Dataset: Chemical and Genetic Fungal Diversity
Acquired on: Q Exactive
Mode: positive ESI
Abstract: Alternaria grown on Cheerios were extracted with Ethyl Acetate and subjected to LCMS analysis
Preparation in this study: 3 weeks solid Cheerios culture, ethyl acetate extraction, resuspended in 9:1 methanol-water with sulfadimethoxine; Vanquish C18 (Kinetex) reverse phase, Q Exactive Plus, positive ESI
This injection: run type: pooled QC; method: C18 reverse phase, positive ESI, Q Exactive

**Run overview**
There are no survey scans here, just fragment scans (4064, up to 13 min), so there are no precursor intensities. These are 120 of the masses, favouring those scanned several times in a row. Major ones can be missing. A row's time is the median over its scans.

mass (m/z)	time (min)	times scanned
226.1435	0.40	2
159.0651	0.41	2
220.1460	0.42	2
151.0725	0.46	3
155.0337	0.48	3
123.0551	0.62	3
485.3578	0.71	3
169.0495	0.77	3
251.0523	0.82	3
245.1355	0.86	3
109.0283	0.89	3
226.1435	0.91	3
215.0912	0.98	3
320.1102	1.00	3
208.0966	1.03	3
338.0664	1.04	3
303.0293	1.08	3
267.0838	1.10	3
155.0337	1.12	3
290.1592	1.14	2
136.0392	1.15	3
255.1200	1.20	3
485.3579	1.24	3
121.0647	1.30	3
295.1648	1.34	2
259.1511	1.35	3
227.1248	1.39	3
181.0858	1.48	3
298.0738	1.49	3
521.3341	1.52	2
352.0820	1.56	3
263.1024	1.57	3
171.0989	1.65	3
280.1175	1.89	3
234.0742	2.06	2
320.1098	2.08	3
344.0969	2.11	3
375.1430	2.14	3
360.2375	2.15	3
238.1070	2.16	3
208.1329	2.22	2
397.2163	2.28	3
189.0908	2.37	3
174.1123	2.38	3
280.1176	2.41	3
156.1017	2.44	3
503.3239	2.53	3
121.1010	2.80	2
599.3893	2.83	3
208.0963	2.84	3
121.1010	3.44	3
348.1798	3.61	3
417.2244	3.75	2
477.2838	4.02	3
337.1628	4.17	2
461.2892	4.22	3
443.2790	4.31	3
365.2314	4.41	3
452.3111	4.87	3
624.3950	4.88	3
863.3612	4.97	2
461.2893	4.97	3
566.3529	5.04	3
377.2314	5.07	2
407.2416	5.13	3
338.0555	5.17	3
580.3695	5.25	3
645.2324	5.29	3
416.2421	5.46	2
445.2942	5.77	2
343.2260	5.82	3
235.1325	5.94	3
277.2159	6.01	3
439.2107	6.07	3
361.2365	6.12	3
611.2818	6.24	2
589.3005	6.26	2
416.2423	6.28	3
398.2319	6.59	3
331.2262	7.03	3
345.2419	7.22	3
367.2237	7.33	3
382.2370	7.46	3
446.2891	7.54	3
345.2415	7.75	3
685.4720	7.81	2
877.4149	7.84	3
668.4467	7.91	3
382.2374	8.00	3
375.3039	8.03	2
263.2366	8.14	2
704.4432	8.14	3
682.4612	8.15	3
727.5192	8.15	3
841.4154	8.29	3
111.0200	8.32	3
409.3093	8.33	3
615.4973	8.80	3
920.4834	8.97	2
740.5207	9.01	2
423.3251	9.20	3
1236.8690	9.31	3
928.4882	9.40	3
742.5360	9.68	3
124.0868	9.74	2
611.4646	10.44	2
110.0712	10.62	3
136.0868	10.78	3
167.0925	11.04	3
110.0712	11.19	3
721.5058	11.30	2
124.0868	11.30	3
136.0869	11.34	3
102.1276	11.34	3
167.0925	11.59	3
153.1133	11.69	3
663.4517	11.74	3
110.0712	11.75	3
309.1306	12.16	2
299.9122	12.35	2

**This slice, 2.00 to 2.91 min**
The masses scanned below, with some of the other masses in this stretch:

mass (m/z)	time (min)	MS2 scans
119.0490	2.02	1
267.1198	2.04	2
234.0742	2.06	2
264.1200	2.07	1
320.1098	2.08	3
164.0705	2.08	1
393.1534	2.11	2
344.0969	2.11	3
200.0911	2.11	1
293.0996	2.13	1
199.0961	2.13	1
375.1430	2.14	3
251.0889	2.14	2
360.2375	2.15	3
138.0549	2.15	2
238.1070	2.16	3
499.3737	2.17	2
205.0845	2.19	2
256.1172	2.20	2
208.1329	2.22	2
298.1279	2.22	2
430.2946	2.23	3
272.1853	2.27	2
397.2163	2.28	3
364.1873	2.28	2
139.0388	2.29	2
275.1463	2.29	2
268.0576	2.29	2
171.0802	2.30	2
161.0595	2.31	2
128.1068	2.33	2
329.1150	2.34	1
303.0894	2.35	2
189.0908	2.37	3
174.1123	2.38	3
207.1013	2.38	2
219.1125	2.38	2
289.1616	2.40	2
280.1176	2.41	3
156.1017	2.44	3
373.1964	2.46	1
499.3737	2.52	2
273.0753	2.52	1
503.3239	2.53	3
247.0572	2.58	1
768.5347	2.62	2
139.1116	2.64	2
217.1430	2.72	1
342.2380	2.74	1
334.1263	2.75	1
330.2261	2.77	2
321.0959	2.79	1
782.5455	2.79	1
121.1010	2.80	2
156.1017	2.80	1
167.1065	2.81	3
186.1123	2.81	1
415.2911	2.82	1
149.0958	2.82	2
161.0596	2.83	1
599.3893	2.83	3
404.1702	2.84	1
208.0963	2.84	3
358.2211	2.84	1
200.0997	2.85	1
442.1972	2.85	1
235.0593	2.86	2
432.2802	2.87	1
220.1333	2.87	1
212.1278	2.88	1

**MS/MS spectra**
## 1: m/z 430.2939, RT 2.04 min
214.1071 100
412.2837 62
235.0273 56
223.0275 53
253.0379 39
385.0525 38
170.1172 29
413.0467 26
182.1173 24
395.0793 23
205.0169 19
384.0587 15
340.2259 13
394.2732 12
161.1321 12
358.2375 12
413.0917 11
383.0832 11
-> The ion is C26H40NO4+.

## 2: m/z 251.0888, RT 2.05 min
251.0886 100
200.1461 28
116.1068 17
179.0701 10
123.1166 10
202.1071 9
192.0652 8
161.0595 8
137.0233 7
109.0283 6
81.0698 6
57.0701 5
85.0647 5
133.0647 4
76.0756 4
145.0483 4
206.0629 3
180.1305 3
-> The ion is C11H16NaO5+. This scan alone may not settle the call.

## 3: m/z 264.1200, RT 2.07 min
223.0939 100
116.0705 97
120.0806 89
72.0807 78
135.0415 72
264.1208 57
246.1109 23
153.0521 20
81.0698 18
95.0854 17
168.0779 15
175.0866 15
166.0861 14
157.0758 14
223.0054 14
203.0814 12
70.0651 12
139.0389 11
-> C12H19NNaO4+; most likely C12H19NO4 as [M+Na]+. No structure assigned. This scan alone may not settle the call. (p = 0.72).
Peaks: 70.0651 C4H8N+ (loss of C8H11NaO4); 72.0807 C4H10N+ (loss of C8H9NaO4); 81.0698 C6H9+ (loss of C6H10NNaO4); 95.0854 C7H11+ (loss of C5H8NNaO4); 116.0705 C5H10NO2+ (loss of C7H9NaO2); 120.0806 C8H10N+ (loss of C4H9NaO4); 135.0415 C6H8NaO2+ (loss of C6H11NO2); 139.0389 C7H7O3+ (loss of C5H12NNaO); 153.0521 C6H10NaO3+ (loss of C6H9NO); 166.0861 C9H12NO2+ (loss of C3H7NaO2); 223.0939 C10H16NaO4+ (loss of C2H3N); 264.1208 C12H19NNaO4+ precursor

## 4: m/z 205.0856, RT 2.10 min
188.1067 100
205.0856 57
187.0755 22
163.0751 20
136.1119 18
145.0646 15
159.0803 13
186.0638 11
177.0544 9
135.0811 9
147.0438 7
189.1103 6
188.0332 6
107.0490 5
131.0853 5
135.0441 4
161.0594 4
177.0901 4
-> The ion is C12H13O3+.

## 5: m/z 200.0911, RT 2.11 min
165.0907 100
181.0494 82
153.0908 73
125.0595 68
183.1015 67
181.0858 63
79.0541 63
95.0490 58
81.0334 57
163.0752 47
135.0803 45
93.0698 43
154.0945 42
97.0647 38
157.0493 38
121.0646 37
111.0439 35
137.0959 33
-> Tentative composition C9H14NO4+. (p = 0.52).
Peaks: 79.0541 C6H7+ (loss of C3H7NO4); 81.0334 C5H5O+ (loss of C4H9NO3); 93.0698 C7H9+ (loss of C2H5NO4); 95.0490 C6H7O+ (loss of C3H7NO3); 97.0647 C6H9O+ (loss of C3H5NO3); 111.0439 C6H7O2+ (loss of C3H7NO2); 121.0646 C8H9O+ (loss of CH5NO3); 125.0595 C7H9O2+ (loss of C2H5NO2); 157.0493 C7H9O4+ (loss of C2H5N)

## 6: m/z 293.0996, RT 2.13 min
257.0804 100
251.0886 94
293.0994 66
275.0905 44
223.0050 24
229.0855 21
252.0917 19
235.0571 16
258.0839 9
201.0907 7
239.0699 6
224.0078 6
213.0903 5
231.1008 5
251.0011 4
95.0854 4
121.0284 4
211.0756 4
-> Tentative composition C13H18NaO6+. Another ion of the same compound would help confirm this.

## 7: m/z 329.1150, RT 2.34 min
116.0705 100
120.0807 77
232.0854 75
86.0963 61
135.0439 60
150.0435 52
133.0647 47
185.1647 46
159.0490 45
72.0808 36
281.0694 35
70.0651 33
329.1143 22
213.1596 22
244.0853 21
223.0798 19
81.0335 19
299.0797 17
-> Low-mass fragments fit 120.0807 C8H10N+, 116.0705 C5H10NO2+, 86.0963 C5H12N+, 81.0335 C5H5O+, 72.0808 C4H10N+, 70.0651 C4H8N+. Possible markers: 120.0807 (phenylalanine immonium), 86.0963 (leucine or isoleucine immonium), 70.0651 (proline immonium).

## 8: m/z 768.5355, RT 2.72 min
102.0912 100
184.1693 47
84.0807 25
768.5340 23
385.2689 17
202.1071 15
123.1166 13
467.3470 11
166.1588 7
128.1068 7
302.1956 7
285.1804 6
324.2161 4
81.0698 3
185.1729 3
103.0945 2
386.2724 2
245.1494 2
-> Low-mass fragments fit 166.1588 C11H20N+, 128.1068 C7H14NO+, 123.1166 C9H15+, 102.0912 C5H12NO+, 84.0807 C5H10N+. Possible markers: 84.0807 (lysine or pipecolate immonium).

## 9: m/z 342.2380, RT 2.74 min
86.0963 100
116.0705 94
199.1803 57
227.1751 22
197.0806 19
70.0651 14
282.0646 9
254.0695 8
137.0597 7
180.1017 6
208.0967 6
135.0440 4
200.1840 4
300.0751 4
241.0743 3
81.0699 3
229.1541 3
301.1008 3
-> [M+H]+ of C17H31N3O4; a weak lead is Ile-Ile-Pro, CCC(C)C(N)C(=O)NC(C(=O)N1CCCC1C(=O)O)C(C)CC or something close to it. (p = 0.52). Class: Carboxylic acids and derivatives.
Candidates for C17H31N3O4 [M+H]+, with the chance of each: Ile-Ile-Pro, CCC(C)C(N)C(=O)NC(C(=O)N1CCCC1C(=O)O)C(C)CC, p=25%; Ile-Leu-Pro, CCC(C)C(N)C(=O)NC(CC(C)C)C(=O)N1CCCC1C(=O)O, p=8%; Leu-Ile-Pro, CCC(C)C(NC(=O)C(N)CC(C)C)C(=O)N1CCCC1C(=O)O, p=5%; Leu-Leu-Pro, CC(C)CC(N)C(=O)NC(CC(C)C)C(=O)N1CCCC1C(=O)O, p=5%; none of these, p=57%
Peaks: 70.0651 C4H8N+; 86.0963 C5H12N+; 116.0705 C5H10NO2+; 137.0597 C8H9O2+; 180.1017 C10H14NO2+ (loss of C7H18N2O2); 197.0806 C10H13O4+ (loss of C7H19N3); 199.1803 C11H23N2O+ (loss of C6H9NO3); 227.1751 C12H23N2O2+ (loss of C5H9NO2)

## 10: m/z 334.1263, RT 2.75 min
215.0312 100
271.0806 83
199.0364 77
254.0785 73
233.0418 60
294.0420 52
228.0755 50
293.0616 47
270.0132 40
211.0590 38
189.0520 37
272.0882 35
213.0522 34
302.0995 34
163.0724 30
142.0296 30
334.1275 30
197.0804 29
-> Tentatively Spirostaphylotrichin X, CCC=C1C=CC(=O)C(O)C12C(=O)N(OC)C(C)(OC)C2O (C15H21NO6, [M+Na]+). This scan alone may not settle the call. (p = 0.65).
Candidates for C15H21NO6 [M+Na]+, with the chance of each: Spirostaphylotrichin X, CCC=C1C=CC(=O)C(O)C12C(=O)N(OC)C(C)(OC)C2O, p=65%; none of these, p=35%
Peaks: 163.0724 C8H12NaO2+ (loss of C7H9NO4); 189.0520 C9H10NaO3+ (loss of C6H11NO3); 197.0804 C10H13O4+ (loss of C5H8NNaO2); 199.0364 C10H8NaO3+ (loss of C5H13NO3); 211.0590 C10H11O5+ (loss of C5H10NNaO); 213.0522 C11H10NaO3+ (loss of C4H11NO3); 215.0312 C10H8NaO4+ (loss of C5H13NO2); 228.0755 C12H13NaO3+•; 233.0418 C10H10NaO5+ (loss of C5H11NO); 272.0882 C13H15NNaO4+ (loss of C2H6O2); 302.0995 C14H17NNaO5+ (loss of CH4O); 334.1275 C15H21NNaO6+ precursor

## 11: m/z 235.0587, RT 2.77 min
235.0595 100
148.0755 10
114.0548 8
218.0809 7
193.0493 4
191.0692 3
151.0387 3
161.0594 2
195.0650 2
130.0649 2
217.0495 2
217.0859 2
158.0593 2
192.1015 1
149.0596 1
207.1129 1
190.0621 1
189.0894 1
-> Tentative composition C12H11O5+. This scan alone may not settle the call.

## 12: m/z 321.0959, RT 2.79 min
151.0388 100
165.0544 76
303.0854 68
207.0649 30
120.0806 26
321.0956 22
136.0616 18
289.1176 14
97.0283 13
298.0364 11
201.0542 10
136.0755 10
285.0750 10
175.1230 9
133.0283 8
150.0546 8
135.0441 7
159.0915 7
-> Neutral losses: H2O to 303.0854. Low-mass fragments fit 159.0915 C10H11N2+, 136.0755 C8H10NO+, 136.0616 C5H6N5+, 120.0806 C8H10N+, 97.0283 C5H5O2+. Possible markers: 136.0616 (protonated adenine), 120.0806 (phenylalanine immonium).

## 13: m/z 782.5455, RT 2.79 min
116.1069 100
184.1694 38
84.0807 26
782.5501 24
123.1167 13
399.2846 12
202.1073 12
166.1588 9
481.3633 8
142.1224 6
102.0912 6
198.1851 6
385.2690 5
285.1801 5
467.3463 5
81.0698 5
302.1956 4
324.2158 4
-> Low-mass fragments fit 166.1588 C11H20N+, 142.1224 C8H16NO+, 123.1167 C9H15+, 116.1069 C6H14NO+, 102.0912 C5H12NO+, 84.0807 C5H10N+. Possible markers: 84.0807 (lysine or pipecolate immonium).

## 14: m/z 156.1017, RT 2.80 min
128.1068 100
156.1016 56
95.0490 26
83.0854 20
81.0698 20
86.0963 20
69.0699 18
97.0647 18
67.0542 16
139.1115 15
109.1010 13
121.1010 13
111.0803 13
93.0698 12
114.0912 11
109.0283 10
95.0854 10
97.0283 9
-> [M+H]+ of C8H13NO2; a weak lead is Bemegride, CCC1(C)CC(=O)NC(=O)C1 or something close to it. (p = 0.56).
Candidates for C8H13NO2 [M+H]+, with the chance of each: Bemegride, CCC1(C)CC(=O)NC(=O)C1, p=35%; 3,3-diethylpyrrolidine-2,5-dione, CCC1(CC)CC(=O)NC1=O, p=5%; none of these, p=60%
Peaks: 67.0542 C5H7+ (loss of C3H7NO2); 69.0699 C5H9+ (loss of C3H5NO2); 81.0698 C6H9+ (loss of C2H5NO2); 83.0854 C6H11+ (loss of C2H3NO2); 86.0963 C5H12N+ (loss of C3H2O2); 93.0698 C7H9+ (loss of CH5NO2); 95.0490 C6H7O+ (loss of C2H7NO); 95.0854 C7H11+ (loss of CH3NO2); 97.0283 C5H5O2+ (loss of C3H9N); 97.0647 C6H9O+ (loss of C2H5NO); 111.0803 C7H11O+ (loss of CH3NO); 114.0912 C6H12NO+ (loss of C2H2O); 128.1068 C7H14NO+ (loss of CO); 156.1016 C8H14NO2+ precursor

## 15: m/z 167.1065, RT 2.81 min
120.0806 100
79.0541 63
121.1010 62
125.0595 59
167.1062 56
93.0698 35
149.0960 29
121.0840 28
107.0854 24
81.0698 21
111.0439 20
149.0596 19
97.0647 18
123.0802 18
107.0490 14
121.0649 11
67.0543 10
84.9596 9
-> Neutral losses: H2O to 149.0960, C3H6 to 125.0595, CH2O2 to 121.1010, C2H4O2 to 107.0854. Low-mass fragments fit 149.0960 C10H13O+, 125.0595 C7H9O2+, 123.0802 C8H11O+, 121.1010 C9H13+, 121.0649 C8H9O+, 120.0806 C8H10N+, 111.0439 C6H7O2+, 107.0854 C8H11+, 107.0490 C7H7O+, 97.0647 C6H9O+, 93.0698 C7H9+, 81.0698 C6H9+, 79.0541 C6H7+, 67.0543 C5H7+. Possible markers: 120.0806 (phenylalanine immonium).

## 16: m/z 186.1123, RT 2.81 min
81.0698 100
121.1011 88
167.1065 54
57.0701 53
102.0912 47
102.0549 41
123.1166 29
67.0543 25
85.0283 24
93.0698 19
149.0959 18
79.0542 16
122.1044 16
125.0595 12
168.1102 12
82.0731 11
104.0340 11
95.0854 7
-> C9H16NO3+; most likely C9H15NO3 as [M+H]+. No structure assigned. This scan alone may not settle the call. (p = 0.77).
Candidates for C9H15NO3 [M+H]+, with the chance of each: CC(=O)CC(=O)NC(=O)CC(C)C (in silico), p=6%; 2-methyl-N-(3-oxobutanoyl)butanamide, CCC(C)C(=O)NC(=O)CC(C)=O, p=5%; N-(3-oxobutanoyl)pentanamide, CCCCC(=O)NC(=O)CC(C)=O, p=4%; none of these, p=85%
Peaks: 57.0701 C4H9+ (loss of C5H7NO3); 67.0543 C5H7+ (loss of C4H9NO3); 79.0542 C6H7+ (loss of C3H9NO3); 81.0698 C6H9+ (loss of C3H7NO3); 85.0283 C4H5O2+ (loss of C5H11NO); 93.0698 C7H9+ (loss of C2H7NO3); 95.0854 C7H11+ (loss of C2H5NO3); 102.0549 C4H8NO2+ (loss of C5H8O); 102.0912 C5H12NO+ (loss of C4H4O2); 104.0340 C3H6NO3+ (loss of C6H10); 125.0595 C7H9O2+ (loss of C2H7NO)

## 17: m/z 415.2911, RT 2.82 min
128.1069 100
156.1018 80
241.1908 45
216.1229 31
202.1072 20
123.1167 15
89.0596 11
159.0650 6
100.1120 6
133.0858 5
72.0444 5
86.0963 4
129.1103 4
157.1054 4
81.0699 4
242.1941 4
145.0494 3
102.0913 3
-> Formula candidates: C20H39N4O5+, score 0.53. If right, neutral C20H38N4O5, [M+H]+. Under C20H39N4O5+: assigned ions: 241.1908 C13H25N2O2+, 216.1229 C10H18NO4+, 202.1072 C9H16NO4+, 159.0650 C7H11O4+, 156.1018 C8H14NO2+, 128.1069 C7H14NO+, 123.1167 C9H15+, 100.1120 C6H14N+, 86.0963 C5H12N+, 72.0444 C3H6NO+.

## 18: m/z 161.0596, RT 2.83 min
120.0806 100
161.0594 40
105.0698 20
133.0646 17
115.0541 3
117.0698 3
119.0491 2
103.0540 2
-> Neutral losses: CO to 133.0646. Low-mass fragments fit 105.0698 C8H9+.

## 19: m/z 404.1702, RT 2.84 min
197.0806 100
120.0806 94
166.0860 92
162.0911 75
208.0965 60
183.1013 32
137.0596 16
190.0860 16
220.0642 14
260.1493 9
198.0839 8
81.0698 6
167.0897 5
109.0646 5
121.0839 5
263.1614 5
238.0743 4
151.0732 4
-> Low-mass fragments fit 137.0596 C8H9O2+, 120.0806 C8H10N+, 109.0646 C7H9O+, 81.0698 C6H9+. Possible markers: 120.0806 (phenylalanine immonium).

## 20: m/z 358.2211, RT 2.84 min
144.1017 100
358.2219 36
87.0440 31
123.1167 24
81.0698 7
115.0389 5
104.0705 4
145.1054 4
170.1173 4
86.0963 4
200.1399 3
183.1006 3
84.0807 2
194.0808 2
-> C18H32NO6+; most likely C18H31NO6 as [M+H]+. No structure assigned. (p = 0.71).
Peaks: 81.0698 C6H9+; 87.0440 C4H7O2+; 104.0705 C4H10NO2+; 115.0389 C5H7O3+; 123.1167 C9H15+; 144.1017 C7H14NO2+; 358.2219 C18H32NO6+ precursor

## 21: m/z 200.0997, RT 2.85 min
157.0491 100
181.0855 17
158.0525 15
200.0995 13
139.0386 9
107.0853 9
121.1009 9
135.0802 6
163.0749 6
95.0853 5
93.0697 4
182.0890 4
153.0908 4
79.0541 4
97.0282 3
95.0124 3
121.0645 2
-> C10H15O4+; most likely C10H14O4 as [M+H]+. No structure assigned. What was isolated is the M+1 isotope of that ion. (p = 0.92)

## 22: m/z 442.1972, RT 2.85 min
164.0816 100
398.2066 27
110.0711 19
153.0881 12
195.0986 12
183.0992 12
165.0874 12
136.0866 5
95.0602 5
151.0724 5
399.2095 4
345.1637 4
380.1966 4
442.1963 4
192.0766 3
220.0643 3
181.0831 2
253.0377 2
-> C23H28N3O6+; most likely C23H27N3O6 as [M+H]+. No structure assigned. (p = 0.85).
Peaks: 95.0602 C5H7N2+; 110.0711 C5H8N3+; 136.0866 C7H10N3+; 164.0816 C8H10N3O+; 183.0992 C8H13N3O2+•; 398.2066 C22H28N3O4+ (loss of CO2); 442.1963 C23H28N3O6+ precursor

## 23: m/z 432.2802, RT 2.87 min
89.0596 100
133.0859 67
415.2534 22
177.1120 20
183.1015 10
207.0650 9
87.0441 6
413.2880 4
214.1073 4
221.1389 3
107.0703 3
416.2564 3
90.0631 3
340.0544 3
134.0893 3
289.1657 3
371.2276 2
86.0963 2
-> Likely Nonaethylene glycol, OCCOCCOCCOCCOCCOCCOCCOCCOCCO (C18H38O10, [M+NH4]+). (p = 0.86). Class: Organooxygen compounds.
Candidates for C18H38O10 [M+NH4]+, with the chance of each: Nonaethylene glycol, OCCOCCOCCOCCOCCOCCOCCOCCOCCO, p=86%; none of these, p=14%
Peaks: 87.0441 C4H7O2+; 89.0596 C4H9O2+ from *CCOCCO; 133.0859 C6H13O3+ from *CCOCCOCCO; 177.1120 C8H17O4+ from *CCOCCOCCOCCO; 183.1015 C10H15O3+; 207.0650 C11H11O4+; 415.2534 C18H39O10+ (loss of NH3)

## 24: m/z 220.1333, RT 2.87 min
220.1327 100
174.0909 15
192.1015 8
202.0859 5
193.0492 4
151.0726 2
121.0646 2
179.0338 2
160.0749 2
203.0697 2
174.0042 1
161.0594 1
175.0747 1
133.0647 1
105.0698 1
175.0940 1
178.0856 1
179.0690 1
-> Tentative composition C13H18NO2+. (p = 0.61).
Peaks: 105.0698 C8H9+ (loss of C5H9NO2); 121.0646 C8H9O+ (loss of C5H9NO); 133.0647 C9H9O+ (loss of C4H9NO); 160.0749 C10H10NO+ (loss of C3H8O); 161.0594 C10H9O2+ (loss of C3H9N); 174.0909 C11H12NO+ (loss of C2H6O); 175.0747 C11H11O2+ (loss of C2H7N); 178.0856 C10H12NO2+ (loss of C3H6); 192.1015 C11H14NO2+ (loss of C2H4); 220.1327 C13H18NO2+ precursor

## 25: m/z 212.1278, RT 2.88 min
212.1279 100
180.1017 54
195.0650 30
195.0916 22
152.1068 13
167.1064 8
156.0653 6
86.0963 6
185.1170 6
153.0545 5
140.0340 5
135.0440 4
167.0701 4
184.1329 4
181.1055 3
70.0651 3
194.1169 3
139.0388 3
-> C11H18NO3+; most likely C11H17NO3 as [M+H]+. No structure assigned. (p = 0.84).
Peaks: 70.0651 C4H8N+ (loss of C7H10O3); 86.0963 C5H12N+ (loss of C6H6O3); 135.0440 C8H7O2+; 139.0388 C7H7O3+ (loss of C4H11N); 140.0340 C6H6NO3+ (loss of C5H12); 152.1068 C9H14NO+ (loss of C2H4O2); 153.0545 C8H9O3+ (loss of C3H9N); 156.0653 C7H10NO3+ (loss of C4H8); 167.0701 C9H11O3+ (loss of C2H7N); 167.1064 C10H15O2+ (loss of CH3NO); 180.1017 C10H14NO2+ (loss of CH4O); 184.1329 C10H18NO2+ (loss of CO); 185.1170 C10H17O3+ (loss of HCN); 194.1169 C11H16NO2+ (loss of H2O); 212.1279 C11H18NO3+ precursor

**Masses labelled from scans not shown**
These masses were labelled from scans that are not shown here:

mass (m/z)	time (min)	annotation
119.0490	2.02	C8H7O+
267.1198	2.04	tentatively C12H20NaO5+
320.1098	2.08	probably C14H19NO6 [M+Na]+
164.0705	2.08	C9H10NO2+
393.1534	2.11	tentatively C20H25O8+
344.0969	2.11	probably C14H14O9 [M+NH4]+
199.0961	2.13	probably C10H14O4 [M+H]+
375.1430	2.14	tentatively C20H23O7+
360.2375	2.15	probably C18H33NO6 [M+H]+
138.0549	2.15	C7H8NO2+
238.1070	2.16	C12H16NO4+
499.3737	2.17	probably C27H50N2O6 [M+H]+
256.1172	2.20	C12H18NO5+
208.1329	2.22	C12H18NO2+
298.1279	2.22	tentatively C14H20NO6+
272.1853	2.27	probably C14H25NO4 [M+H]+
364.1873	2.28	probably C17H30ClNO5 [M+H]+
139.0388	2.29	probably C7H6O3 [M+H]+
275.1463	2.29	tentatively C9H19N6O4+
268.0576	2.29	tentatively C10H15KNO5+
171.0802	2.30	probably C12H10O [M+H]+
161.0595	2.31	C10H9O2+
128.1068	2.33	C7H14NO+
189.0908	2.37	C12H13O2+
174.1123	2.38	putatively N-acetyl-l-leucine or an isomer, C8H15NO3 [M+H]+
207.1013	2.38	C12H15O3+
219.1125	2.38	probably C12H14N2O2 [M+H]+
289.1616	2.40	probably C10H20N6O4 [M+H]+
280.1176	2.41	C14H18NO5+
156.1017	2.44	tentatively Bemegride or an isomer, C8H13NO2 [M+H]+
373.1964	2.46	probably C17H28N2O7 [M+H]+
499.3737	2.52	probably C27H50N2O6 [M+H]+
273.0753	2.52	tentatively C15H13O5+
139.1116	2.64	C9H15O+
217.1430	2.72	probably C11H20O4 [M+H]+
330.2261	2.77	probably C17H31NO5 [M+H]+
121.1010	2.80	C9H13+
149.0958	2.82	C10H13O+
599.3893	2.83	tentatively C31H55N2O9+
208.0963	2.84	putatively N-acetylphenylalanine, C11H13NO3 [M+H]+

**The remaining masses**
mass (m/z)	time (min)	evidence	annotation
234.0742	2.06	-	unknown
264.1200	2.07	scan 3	probably C12H19NO4 [M+Na]+
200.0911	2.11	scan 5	tentatively C9H14NO4+
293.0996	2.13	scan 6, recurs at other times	tentatively C13H18NaO6+ (perhaps background, or a peak's tail)
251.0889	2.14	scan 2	probably C11H16NaO5+
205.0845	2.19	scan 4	probably C12H13O3+
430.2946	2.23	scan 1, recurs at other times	probably C26H40NO4+ (perhaps background, or a peak's tail)
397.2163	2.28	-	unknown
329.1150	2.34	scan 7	unknown
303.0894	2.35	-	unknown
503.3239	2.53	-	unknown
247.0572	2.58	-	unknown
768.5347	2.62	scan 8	unknown
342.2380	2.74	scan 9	tentatively Ile-Ile-Pro or an isomer, C17H31N3O4 [M+H]+
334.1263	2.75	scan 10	tentatively Spirostaphylotrichin X, C15H21NO6 [M+Na]+
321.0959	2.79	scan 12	unknown
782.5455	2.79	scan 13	unknown
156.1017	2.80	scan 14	tentatively Bemegride or an isomer, C8H13NO2 [M+H]+
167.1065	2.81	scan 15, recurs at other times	unknown (perhaps background, or a peak's tail)
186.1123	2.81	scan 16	probably C9H15NO3 [M+H]+
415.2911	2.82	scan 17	unknown
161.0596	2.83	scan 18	unknown
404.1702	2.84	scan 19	unknown
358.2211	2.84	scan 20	probably C18H31NO6 [M+H]+
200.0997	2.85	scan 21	perhaps an isotope peak of C10H15O4+
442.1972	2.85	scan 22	probably C23H27N3O6 [M+H]+
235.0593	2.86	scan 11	tentatively C12H11O5+
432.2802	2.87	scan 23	likely Nonaethylene glycol, C18H38O10 [M+NH4]+, usually a lab contaminant
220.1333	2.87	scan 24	tentatively C13H18NO2+
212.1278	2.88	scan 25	probably C11H17NO3 [M+H]+